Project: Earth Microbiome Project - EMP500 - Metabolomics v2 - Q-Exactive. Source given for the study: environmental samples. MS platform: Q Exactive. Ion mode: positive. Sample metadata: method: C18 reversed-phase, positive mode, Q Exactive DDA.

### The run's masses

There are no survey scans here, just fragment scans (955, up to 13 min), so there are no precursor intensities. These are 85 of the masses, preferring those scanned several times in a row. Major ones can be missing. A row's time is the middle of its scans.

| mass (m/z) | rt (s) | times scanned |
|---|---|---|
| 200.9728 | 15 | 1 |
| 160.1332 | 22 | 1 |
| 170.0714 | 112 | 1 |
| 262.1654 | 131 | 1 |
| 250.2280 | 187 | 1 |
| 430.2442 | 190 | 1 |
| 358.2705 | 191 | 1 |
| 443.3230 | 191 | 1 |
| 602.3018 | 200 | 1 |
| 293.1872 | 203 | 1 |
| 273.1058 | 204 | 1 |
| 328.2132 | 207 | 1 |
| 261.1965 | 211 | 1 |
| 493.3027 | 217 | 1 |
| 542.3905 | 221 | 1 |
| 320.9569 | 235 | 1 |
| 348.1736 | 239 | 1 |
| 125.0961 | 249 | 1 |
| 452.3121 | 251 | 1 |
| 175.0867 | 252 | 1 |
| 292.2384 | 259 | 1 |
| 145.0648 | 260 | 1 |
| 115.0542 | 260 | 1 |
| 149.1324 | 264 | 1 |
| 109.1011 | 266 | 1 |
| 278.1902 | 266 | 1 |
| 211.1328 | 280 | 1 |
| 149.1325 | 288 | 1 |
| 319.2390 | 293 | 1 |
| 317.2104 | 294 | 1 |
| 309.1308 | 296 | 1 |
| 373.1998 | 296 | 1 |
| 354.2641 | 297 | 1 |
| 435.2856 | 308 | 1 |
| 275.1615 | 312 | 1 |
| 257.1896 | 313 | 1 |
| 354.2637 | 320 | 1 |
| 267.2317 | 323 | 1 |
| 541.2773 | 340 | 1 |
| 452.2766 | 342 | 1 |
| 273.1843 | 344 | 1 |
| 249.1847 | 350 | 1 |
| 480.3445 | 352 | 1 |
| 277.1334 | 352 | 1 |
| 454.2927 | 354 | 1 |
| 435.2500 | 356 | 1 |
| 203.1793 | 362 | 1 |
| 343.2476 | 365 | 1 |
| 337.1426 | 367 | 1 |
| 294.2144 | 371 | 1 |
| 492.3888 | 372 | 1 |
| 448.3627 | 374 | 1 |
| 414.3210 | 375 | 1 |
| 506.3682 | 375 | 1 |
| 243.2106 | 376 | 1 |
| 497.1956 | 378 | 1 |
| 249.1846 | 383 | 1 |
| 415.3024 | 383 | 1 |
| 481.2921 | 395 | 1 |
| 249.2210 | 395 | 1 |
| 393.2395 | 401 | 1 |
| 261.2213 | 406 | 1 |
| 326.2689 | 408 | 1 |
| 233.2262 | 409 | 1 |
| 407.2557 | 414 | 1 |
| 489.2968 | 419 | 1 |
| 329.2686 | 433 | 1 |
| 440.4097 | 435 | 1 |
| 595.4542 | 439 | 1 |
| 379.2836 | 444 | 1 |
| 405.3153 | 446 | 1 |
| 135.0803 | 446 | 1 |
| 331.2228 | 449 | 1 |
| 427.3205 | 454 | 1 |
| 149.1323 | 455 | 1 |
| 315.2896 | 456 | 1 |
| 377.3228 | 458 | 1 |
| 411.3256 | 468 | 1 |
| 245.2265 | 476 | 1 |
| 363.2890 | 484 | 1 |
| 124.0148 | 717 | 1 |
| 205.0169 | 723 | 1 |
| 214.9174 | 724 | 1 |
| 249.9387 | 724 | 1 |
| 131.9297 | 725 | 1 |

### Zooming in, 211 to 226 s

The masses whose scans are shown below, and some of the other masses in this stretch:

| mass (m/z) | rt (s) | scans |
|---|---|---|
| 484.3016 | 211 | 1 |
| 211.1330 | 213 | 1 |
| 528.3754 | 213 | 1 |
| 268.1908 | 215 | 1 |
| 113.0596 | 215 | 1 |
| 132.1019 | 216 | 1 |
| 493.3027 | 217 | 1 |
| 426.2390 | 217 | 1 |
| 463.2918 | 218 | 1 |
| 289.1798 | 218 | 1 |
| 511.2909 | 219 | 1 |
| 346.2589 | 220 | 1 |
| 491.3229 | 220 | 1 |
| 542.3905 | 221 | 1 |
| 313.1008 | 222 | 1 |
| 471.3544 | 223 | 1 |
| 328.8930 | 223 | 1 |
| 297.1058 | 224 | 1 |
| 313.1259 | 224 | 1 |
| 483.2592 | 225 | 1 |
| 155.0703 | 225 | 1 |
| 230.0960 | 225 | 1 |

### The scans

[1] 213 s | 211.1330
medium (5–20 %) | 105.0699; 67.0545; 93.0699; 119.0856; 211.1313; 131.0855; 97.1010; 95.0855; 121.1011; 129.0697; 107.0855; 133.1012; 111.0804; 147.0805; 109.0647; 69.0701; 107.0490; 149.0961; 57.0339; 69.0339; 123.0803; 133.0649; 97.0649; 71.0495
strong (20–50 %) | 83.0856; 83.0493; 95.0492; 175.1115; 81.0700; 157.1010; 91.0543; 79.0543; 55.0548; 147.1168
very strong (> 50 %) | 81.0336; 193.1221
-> Ion formula C12H19O3+; adduct and structure open. Estimated probability 1.00.
Fragment ions: 55.0548 C4H7+ (loss of C8H12O3) | 57.0339 C3H5O+ (loss of C9H14O2) | 67.0545 C5H7+ (loss of C7H12O3) | 69.0339 C4H5O+ (loss of C8H14O2) | 69.0701 C5H9+ (loss of C7H10O3) | 71.0495 C4H7O+ (loss of C8H12O2) | 79.0543 C6H7+ (loss of C6H12O3) | 81.0336 C5H5O+ (loss of C7H14O2) | 81.0700 C6H9+ (loss of C6H10O3) | 83.0493 C5H7O+ (loss of C7H12O2) | 83.0856 C6H11+ (loss of C6H8O3) | 91.0543 C7H7+ (loss of C5H12O3) | 93.0699 C7H9+ (loss of C5H10O3) | 95.0492 C6H7O+ (loss of C6H12O2) | 95.0855 C7H11+ (loss of C5H8O3) | 97.0649 C6H9O+ (loss of C6H10O2) | 97.1010 C7H13+ (loss of C5H6O3) | 105.0699 C8H9+ (loss of C4H10O3) | 107.0490 C7H7O+ (loss of C5H12O2) | 107.0855 C8H11+ (loss of C4H8O3) | 109.0647 C7H9O+ (loss of C5H10O2) | 111.0804 C7H11O+ (loss of C5H8O2) | 119.0856 C9H11+ (loss of C3H8O3) | 121.1011 C9H13+ (loss of C3H6O3) | 123.0803 C8H11O+ (loss of C4H8O2) | 129.0697 C10H9+ | 131.0855 C10H11+ | 133.0649 C9H9O+ | 133.1012 C10H13+ (loss of C2H6O3) | 147.0805 C10H11O+ | 147.1168 C11H15+ (loss of CH2O2 + H2O) | 149.0961 C10H13O+ (loss of C2H6O2) | 157.1010 C12H13+ (loss of 3 H2O) | 175.1115 C12H15O+ (loss of 2 H2O) | 193.1221 C12H17O2+ (loss of H2O) | 211.1313 C12H19O3+ (precursor)

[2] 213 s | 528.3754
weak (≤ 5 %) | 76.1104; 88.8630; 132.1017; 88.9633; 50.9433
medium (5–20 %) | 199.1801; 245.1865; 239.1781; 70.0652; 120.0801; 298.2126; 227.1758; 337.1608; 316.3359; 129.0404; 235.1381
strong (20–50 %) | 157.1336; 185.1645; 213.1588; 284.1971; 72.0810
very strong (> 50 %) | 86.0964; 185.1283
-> Ion C26H50N5O6+, likely [M+H]+ of C26H49N5O6; structure open. Estimated probability 0.97. Likely class: Carboxylic acids and derivatives.
Fragment ions: 70.0652 C4H8N+ | 72.0810 C4H10N+ | 86.0964 C5H12N+ | 120.0801 C8H10N+ | 132.1017 C6H14NO2+ | 157.1336 C8H17N2O+ | 185.1283 C9H17N2O2+ | 185.1645 C10H21N2O+ | 199.1801 C11H23N2O+ | 213.1588 C11H21N2O2+ | 227.1758 C12H23N2O2+ | 245.1865 C12H25N2O3+ | 284.1971 C14H26N3O3+ | 298.2126 C15H28N3O3+

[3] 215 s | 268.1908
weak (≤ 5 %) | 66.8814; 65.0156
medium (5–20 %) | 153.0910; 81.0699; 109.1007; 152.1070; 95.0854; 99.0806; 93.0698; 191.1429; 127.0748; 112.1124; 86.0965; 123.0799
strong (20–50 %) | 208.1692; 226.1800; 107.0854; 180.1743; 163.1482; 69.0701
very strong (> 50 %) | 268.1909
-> Ion formula C15H26NO3+; adduct and structure open. Estimated probability 0.99.
Fragment ions: 69.0701 C5H9+ (loss of C10H17NO3) | 81.0699 C6H9+ (loss of C9H17NO3) | 86.0965 C5H12N+ (loss of C10H14O3) | 93.0698 C7H9+ (loss of C8H17NO3) | 95.0854 C7H11+ (loss of C8H15NO3) | 99.0806 C6H11O+ (loss of C9H15NO2) | 107.0854 C8H11+ (loss of C7H15NO3) | 109.1007 C8H13+ (loss of C7H13NO3) | 112.1124 C7H14N+ (loss of C8H12O3) | 123.0799 C8H11O+ (loss of C7H15NO2) | 127.0748 C7H11O2+ (loss of C8H15NO) | 152.1070 C9H14NO+ (loss of C6H12O2) | 153.0910 C9H13O2+ (loss of C6H13NO) | 163.1482 C12H19+ (loss of C3H7NO3) | 180.1743 C12H22N+ (loss of C3H4O3) | 191.1429 C13H19O+ (loss of C2H7NO2) | 208.1692 C13H22NO+ (loss of C2H4O2) | 226.1800 C13H24NO2+ (loss of C2H2O) | 268.1909 C15H26NO3+ (precursor)

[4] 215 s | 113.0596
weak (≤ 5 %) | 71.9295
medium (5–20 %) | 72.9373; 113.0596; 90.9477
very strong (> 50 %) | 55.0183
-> Ion formula C6H9O2+; adduct and structure open. A better scan would help confirm this. Estimated probability 0.97.
Structure candidates for C6H10O3 [M+H-H2O]+, most likely first: 8% 2-hydroxypropyl prop-2-enoate, C=CC(=O)OCC(C)O | 3% 3-hydroxypropyl prop-2-enoate, C=CC(=O)OCCCO | 89% not listed
Fragment ions: 55.0183 C3H3O+ (loss of C3H6O) | 113.0596 C6H9O2+ (precursor)

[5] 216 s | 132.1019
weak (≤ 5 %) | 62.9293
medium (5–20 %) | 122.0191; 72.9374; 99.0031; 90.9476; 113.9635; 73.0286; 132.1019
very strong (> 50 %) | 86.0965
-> Ion C6H14NO2+, likely [M+H]+ of C6H13NO2; structure open. Estimated probability 0.96. Likely class: Carboxylic acids and derivatives.
Structure candidates for C6H13NO2 [M+H]+, most likely first: 14% Leucine, CC(C)CC(N)C(=O)O | 12% Isoleucine, CCC(C)C(N)C(=O)O | 5% Norleucine, CCCCC(N)C(=O)O | 69% not listed
Fragment ions: 73.0286 C3H5O2+ (loss of C3H9N) | 86.0965 C5H12N+ (loss of CH2O2) | 132.1019 C6H14NO2+ (precursor)

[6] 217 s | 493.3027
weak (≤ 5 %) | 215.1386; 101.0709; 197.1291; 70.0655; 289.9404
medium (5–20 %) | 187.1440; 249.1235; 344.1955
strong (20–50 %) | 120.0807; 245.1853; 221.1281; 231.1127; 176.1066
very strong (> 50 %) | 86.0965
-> Ion C25H41N4O6+, likely [M+H]+ of C25H40N4O6; structure open. Estimated probability 0.96. Likely class: Polypeptides.
Fragment ions: 86.0965 C5H12N+ | 101.0709 C4H9N2O+ | 120.0807 C8H10N+ | 176.1066 C11H14NO+ | 187.1440 C9H19N2O2+ | 215.1386 C10H19N2O3+ | 221.1281 C12H17N2O2+ | 231.1127 C13H15N2O2+ | 245.1853 C12H25N2O3+ | 249.1235 C13H17N2O3+

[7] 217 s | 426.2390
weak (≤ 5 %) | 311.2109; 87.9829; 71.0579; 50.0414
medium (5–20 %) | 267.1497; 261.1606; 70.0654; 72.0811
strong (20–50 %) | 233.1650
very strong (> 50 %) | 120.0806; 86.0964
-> Ion C24H32N3O4+, likely [M+H]+ of C24H31N3O4; structure open. Estimated probability 0.99. Likely class: Polypeptides.
Structure candidates for C24H31N3O4 [M+H]+, most likely first: 25% Phe-Leu-Phe, CC(C)CC(NC(=O)C(N)Cc1ccccc1)C(=O)NC(Cc1ccccc1)C(=O)O | 14% Leu-Phe-Phe, CC(C)CC(N)C(=O)NC(Cc1ccccc1)C(=O)NC(Cc1ccccc1)C(=O)O | 4% Phe-Phe-Leu, CC(C)CC(NC(=O)C(Cc1ccccc1)NC(=O)C(N)Cc1ccccc1)C(=O)O | 3% Phe-Ile-Phe, CCC(C)C(NC(=O)C(N)Cc1ccccc1)C(=O)NC(Cc1ccccc1)C(=O)O | 54% not listed
Fragment ions: 70.0654 C4H8N+ | 72.0811 C4H10N+ | 86.0964 C5H12N+ | 120.0806 C8H10N+ | 233.1650 C14H21N2O+ (loss of C10H11NO3) | 261.1606 C15H21N2O2+ (loss of C9H11NO2) | 267.1497 C17H19N2O+ (loss of C7H13NO3) | 311.2109 C20H27N2O+ (loss of C4H5NO3)

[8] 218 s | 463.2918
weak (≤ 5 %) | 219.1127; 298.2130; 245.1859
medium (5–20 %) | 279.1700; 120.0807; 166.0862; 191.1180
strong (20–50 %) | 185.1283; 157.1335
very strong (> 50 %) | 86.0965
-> Ion C24H39N4O5+, likely [M+H]+ of C24H38N4O5; structure open. Estimated probability 0.98. Likely class: Polypeptides.
Fragment ions: 86.0965 C5H12N+ | 120.0807 C8H10N+ | 157.1335 C8H17N2O+ | 166.0862 C9H12NO2+ | 185.1283 C9H17N2O2+ | 191.1180 C11H15N2O+ | 219.1127 C12H15N2O2+ | 279.1700 C15H23N2O3+ (loss of C9H16N2O2)

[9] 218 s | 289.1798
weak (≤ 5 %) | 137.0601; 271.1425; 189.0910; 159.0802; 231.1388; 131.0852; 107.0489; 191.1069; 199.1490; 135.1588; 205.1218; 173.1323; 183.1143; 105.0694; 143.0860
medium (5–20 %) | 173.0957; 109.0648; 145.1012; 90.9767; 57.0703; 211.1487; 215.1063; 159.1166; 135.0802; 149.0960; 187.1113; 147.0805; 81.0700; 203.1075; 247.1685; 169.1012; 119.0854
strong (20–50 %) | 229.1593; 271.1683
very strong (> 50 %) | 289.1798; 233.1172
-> Ion formula C18H25O3+; adduct and structure open. Estimated probability 0.99.
Fragment ions: 57.0703 C4H9+ | 81.0700 C6H9+ | 105.0694 C8H9+ (loss of C10H16O3) | 107.0489 C7H7O+ (loss of C11H18O2) | 109.0648 C7H9O+ (loss of C11H16O2) | 119.0854 C9H11+ (loss of C9H14O3) | 131.0852 C10H11+ (loss of C8H14O3) | 135.0802 C9H11O+ (loss of C9H14O2) | 137.0601 C8H9O2+ (loss of C10H16O) | 143.0860 C11H11+ (loss of C7H14O3) | 145.1012 C11H13+ (loss of C7H12O3) | 147.0805 C10H11O+ (loss of C8H14O2) | 149.0960 C10H13O+ (loss of C8H12O2) | 159.0802 C11H11O+ (loss of C7H14O2) | 159.1166 C12H15+ (loss of C6H10O3) | 169.1012 C13H13+ (loss of C5H12O3) | 173.0957 C12H13O+ (loss of C6H12O2) | 173.1323 C13H17+ (loss of C5H8O3) | 187.1113 C13H15O+ (loss of C5H10O2) | 189.0910 C12H13O2+ (loss of C6H12O) | 191.1069 C12H15O2+ (loss of C6H10O) | 199.1490 C15H19+ (loss of C3H6O3) | 203.1075 C13H15O2+ (loss of C5H10O) | 205.1218 C13H17O2+ (loss of C5H8O) | 211.1487 C16H19+ (loss of C2H6O3) | 215.1063 C14H15O2+ (loss of C4H10O) | 229.1593 C16H21O+ (loss of C2H4O2) | 231.1388 C15H19O2+ (loss of C3H6O) | 233.1172 C14H17O3+ (loss of C4H8) | 247.1685 C16H23O2+ (loss of C2H2O) | 271.1683 C18H23O2+ (loss of H2O) | 289.1798 C18H25O3+ (precursor)

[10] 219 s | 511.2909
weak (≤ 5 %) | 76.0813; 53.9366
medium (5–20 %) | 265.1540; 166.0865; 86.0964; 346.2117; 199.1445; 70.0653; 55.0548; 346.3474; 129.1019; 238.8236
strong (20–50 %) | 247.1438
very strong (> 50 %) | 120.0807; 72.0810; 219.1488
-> Tentatively Bilaid A, CC(C)C(NC(=O)C(N)Cc1ccccc1)C(=O)NC(C(=O)NC(Cc1ccccc1)C(=O)O)C(C)C or a related isomer (C28H38N4O5, [M+H]+). Estimated probability 0.53.
Structure candidates for C28H38N4O5 [M+H]+, most likely first: 42% Bilaid A, CC(C)C(NC(=O)C(N)Cc1ccccc1)C(=O)NC(C(=O)NC(Cc1ccccc1)C(=O)O)C(C)C | 58% not listed
Fragment ions: 55.0548 C4H7+ | 70.0653 C4H8N+ | 72.0810 C4H10N+ | 86.0964 C5H12N+ | 120.0807 C8H10N+ | 129.1019 C6H13N2O+ | 166.0865 C9H12NO2+ | 199.1445 C10H19N2O2+ | 219.1488 C13H19N2O+ | 247.1438 C14H19N2O2+ | 265.1540 C14H21N2O3+ | 346.2117 C19H28N3O3+ (loss of C9H11NO2)

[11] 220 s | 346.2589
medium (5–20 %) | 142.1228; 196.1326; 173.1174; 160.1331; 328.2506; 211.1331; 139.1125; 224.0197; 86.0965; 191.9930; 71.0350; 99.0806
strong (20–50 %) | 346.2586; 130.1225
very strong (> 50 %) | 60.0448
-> Ion C18H36NO5+, likely [M+H]+ of C18H35NO5; structure open. A better scan would help confirm this. Estimated probability 0.84.
Fragment ions: 60.0448 C2H6NO+ | 86.0965 C5H12N+ | 99.0806 C6H11O+ | 130.1225 C7H16NO+ | 139.1125 C9H15O+ | 142.1228 C8H16NO+ | 160.1331 C8H18NO2+ (loss of C10H18O3) | 173.1174 C9H17O3+ (loss of C9H19NO2) | 346.2586 C18H36NO5+ (precursor)

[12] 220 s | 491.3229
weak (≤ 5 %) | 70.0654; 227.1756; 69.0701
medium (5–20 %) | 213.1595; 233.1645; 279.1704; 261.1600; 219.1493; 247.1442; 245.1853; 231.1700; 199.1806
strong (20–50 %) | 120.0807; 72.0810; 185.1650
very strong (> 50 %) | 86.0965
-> Ion C26H43N4O5+, likely [M+H]+ of C26H42N4O5; structure open. Estimated probability 0.99. Likely class: Polypeptides.
Fragment ions: 70.0654 C4H8N+ | 72.0810 C4H10N+ | 86.0965 C5H12N+ | 120.0807 C8H10N+ | 185.1650 C10H21N2O+ | 199.1806 C11H23N2O+ | 213.1595 C11H21N2O2+ | 219.1493 C13H19N2O+ | 227.1756 C12H23N2O2+ | 231.1700 C11H23N2O3+ | 233.1645 C14H21N2O+ | 245.1853 C12H25N2O3+ | 247.1442 C14H19N2O2+ | 261.1600 C15H21N2O2+ | 279.1704 C15H23N2O3+

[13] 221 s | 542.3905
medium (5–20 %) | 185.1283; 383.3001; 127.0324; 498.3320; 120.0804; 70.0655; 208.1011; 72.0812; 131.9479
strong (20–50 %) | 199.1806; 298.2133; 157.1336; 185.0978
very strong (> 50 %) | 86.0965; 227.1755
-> Ion C27H52N5O6+, likely [M+H]+ of C27H51N5O6; structure open. Estimated probability 0.97.
Fragment ions: 70.0655 C4H8N+ | 72.0812 C4H10N+ | 86.0965 C5H12N+ | 120.0804 C8H10N+ | 157.1336 C8H17N2O+ | 185.1283 C9H17N2O2+ | 199.1806 C11H23N2O+ | 227.1755 C12H23N2O2+ | 298.2133 C15H28N3O3+

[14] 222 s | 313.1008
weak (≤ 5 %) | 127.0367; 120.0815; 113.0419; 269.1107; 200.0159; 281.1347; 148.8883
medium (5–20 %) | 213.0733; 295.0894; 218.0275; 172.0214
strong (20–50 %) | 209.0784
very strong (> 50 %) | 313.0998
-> Mass differences fit H2O to 295.0894. Formula candidates: C11H18N2NaO7+, score 0.75. If right, neutral C11H18N2O7, [M+Na]+. Under C11H18N2NaO7+: fragments: 295.0894 C11H16N2NaO6+, 269.1107 C10H18N2NaO5+, 218.0275 C5H9NNaO7+, 213.0733 C8H14NaO5+, 209.0784 C9H14NaO4+, 200.0159 C5H7NNaO6+, 172.0214 C4H7NNaO5+, 127.0367 C4H8NaO3+, 120.0815 C8H10N+.

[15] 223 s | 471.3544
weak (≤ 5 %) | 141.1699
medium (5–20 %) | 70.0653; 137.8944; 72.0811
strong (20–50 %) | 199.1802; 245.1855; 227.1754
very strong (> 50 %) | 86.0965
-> Ion formula C24H47N4O5+; adduct and structure open. Estimated probability 1.00.
Fragment ions: 70.0653 C4H8N+ | 72.0811 C4H10N+ | 86.0965 C5H12N+ | 199.1802 C11H23N2O+ | 227.1754 C12H23N2O2+ | 245.1855 C12H25N2O3+

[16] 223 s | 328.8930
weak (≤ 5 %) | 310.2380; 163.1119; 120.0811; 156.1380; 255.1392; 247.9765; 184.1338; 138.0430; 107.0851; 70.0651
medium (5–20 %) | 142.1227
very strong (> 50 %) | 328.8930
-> By mass alone: 120.0811 C8H10N+, 107.0851 C8H11+, 70.0651 C4H8N+. Often a marker: 120.0811 (phenylalanine immonium), 70.0651 (proline immonium); isomers are possible.

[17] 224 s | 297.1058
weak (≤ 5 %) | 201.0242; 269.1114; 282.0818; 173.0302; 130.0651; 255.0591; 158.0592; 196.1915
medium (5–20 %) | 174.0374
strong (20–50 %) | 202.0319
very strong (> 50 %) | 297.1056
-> Ion C17H17N2OS+, likely [M+H]+ of C17H16N2OS; structure open. Estimated probability 0.71.
Fragment ions: 174.0374 C10H8NS+ (loss of C7H9NO) | 202.0319 C11H8NOS+ (loss of C6H9N) | 269.1114 C16H17N2S+ (loss of CO) | 297.1056 C17H17N2OS+ (precursor)

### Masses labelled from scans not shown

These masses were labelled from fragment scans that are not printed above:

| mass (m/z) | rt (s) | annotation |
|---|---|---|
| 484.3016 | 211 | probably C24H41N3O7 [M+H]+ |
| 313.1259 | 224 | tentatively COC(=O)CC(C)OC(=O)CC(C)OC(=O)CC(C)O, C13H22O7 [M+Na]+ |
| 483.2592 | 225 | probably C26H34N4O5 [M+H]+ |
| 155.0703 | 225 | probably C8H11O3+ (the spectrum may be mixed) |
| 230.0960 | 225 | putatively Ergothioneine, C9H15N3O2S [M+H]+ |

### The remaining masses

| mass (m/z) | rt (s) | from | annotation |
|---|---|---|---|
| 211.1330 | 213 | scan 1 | C12H19O3+ |
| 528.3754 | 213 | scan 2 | probably C26H49N5O6 [M+H]+ |
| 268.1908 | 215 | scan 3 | C15H26NO3+ |
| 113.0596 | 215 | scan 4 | probably C6H9O2+ |
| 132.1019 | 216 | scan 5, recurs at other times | probably C6H13NO2 [M+H]+ (perhaps background, or a peak's tail) |
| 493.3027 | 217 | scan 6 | probably C25H40N4O6 [M+H]+ |
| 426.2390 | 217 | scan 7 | probably C24H31N3O4 [M+H]+ |
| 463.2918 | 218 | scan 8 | probably C24H38N4O5 [M+H]+ |
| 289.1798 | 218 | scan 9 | C18H25O3+ |
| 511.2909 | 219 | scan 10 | tentatively Bilaid A or an isomer, C28H38N4O5 [M+H]+ |
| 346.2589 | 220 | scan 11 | probably C18H35NO5 [M+H]+ |
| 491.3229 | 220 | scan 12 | probably C26H42N4O5 [M+H]+ |
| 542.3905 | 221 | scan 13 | probably C27H51N5O6 [M+H]+ |
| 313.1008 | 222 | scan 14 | unassigned |
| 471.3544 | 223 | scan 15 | C24H47N4O5+ |
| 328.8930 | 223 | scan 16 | unassigned |
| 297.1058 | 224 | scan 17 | probably C17H16N2OS [M+H]+ |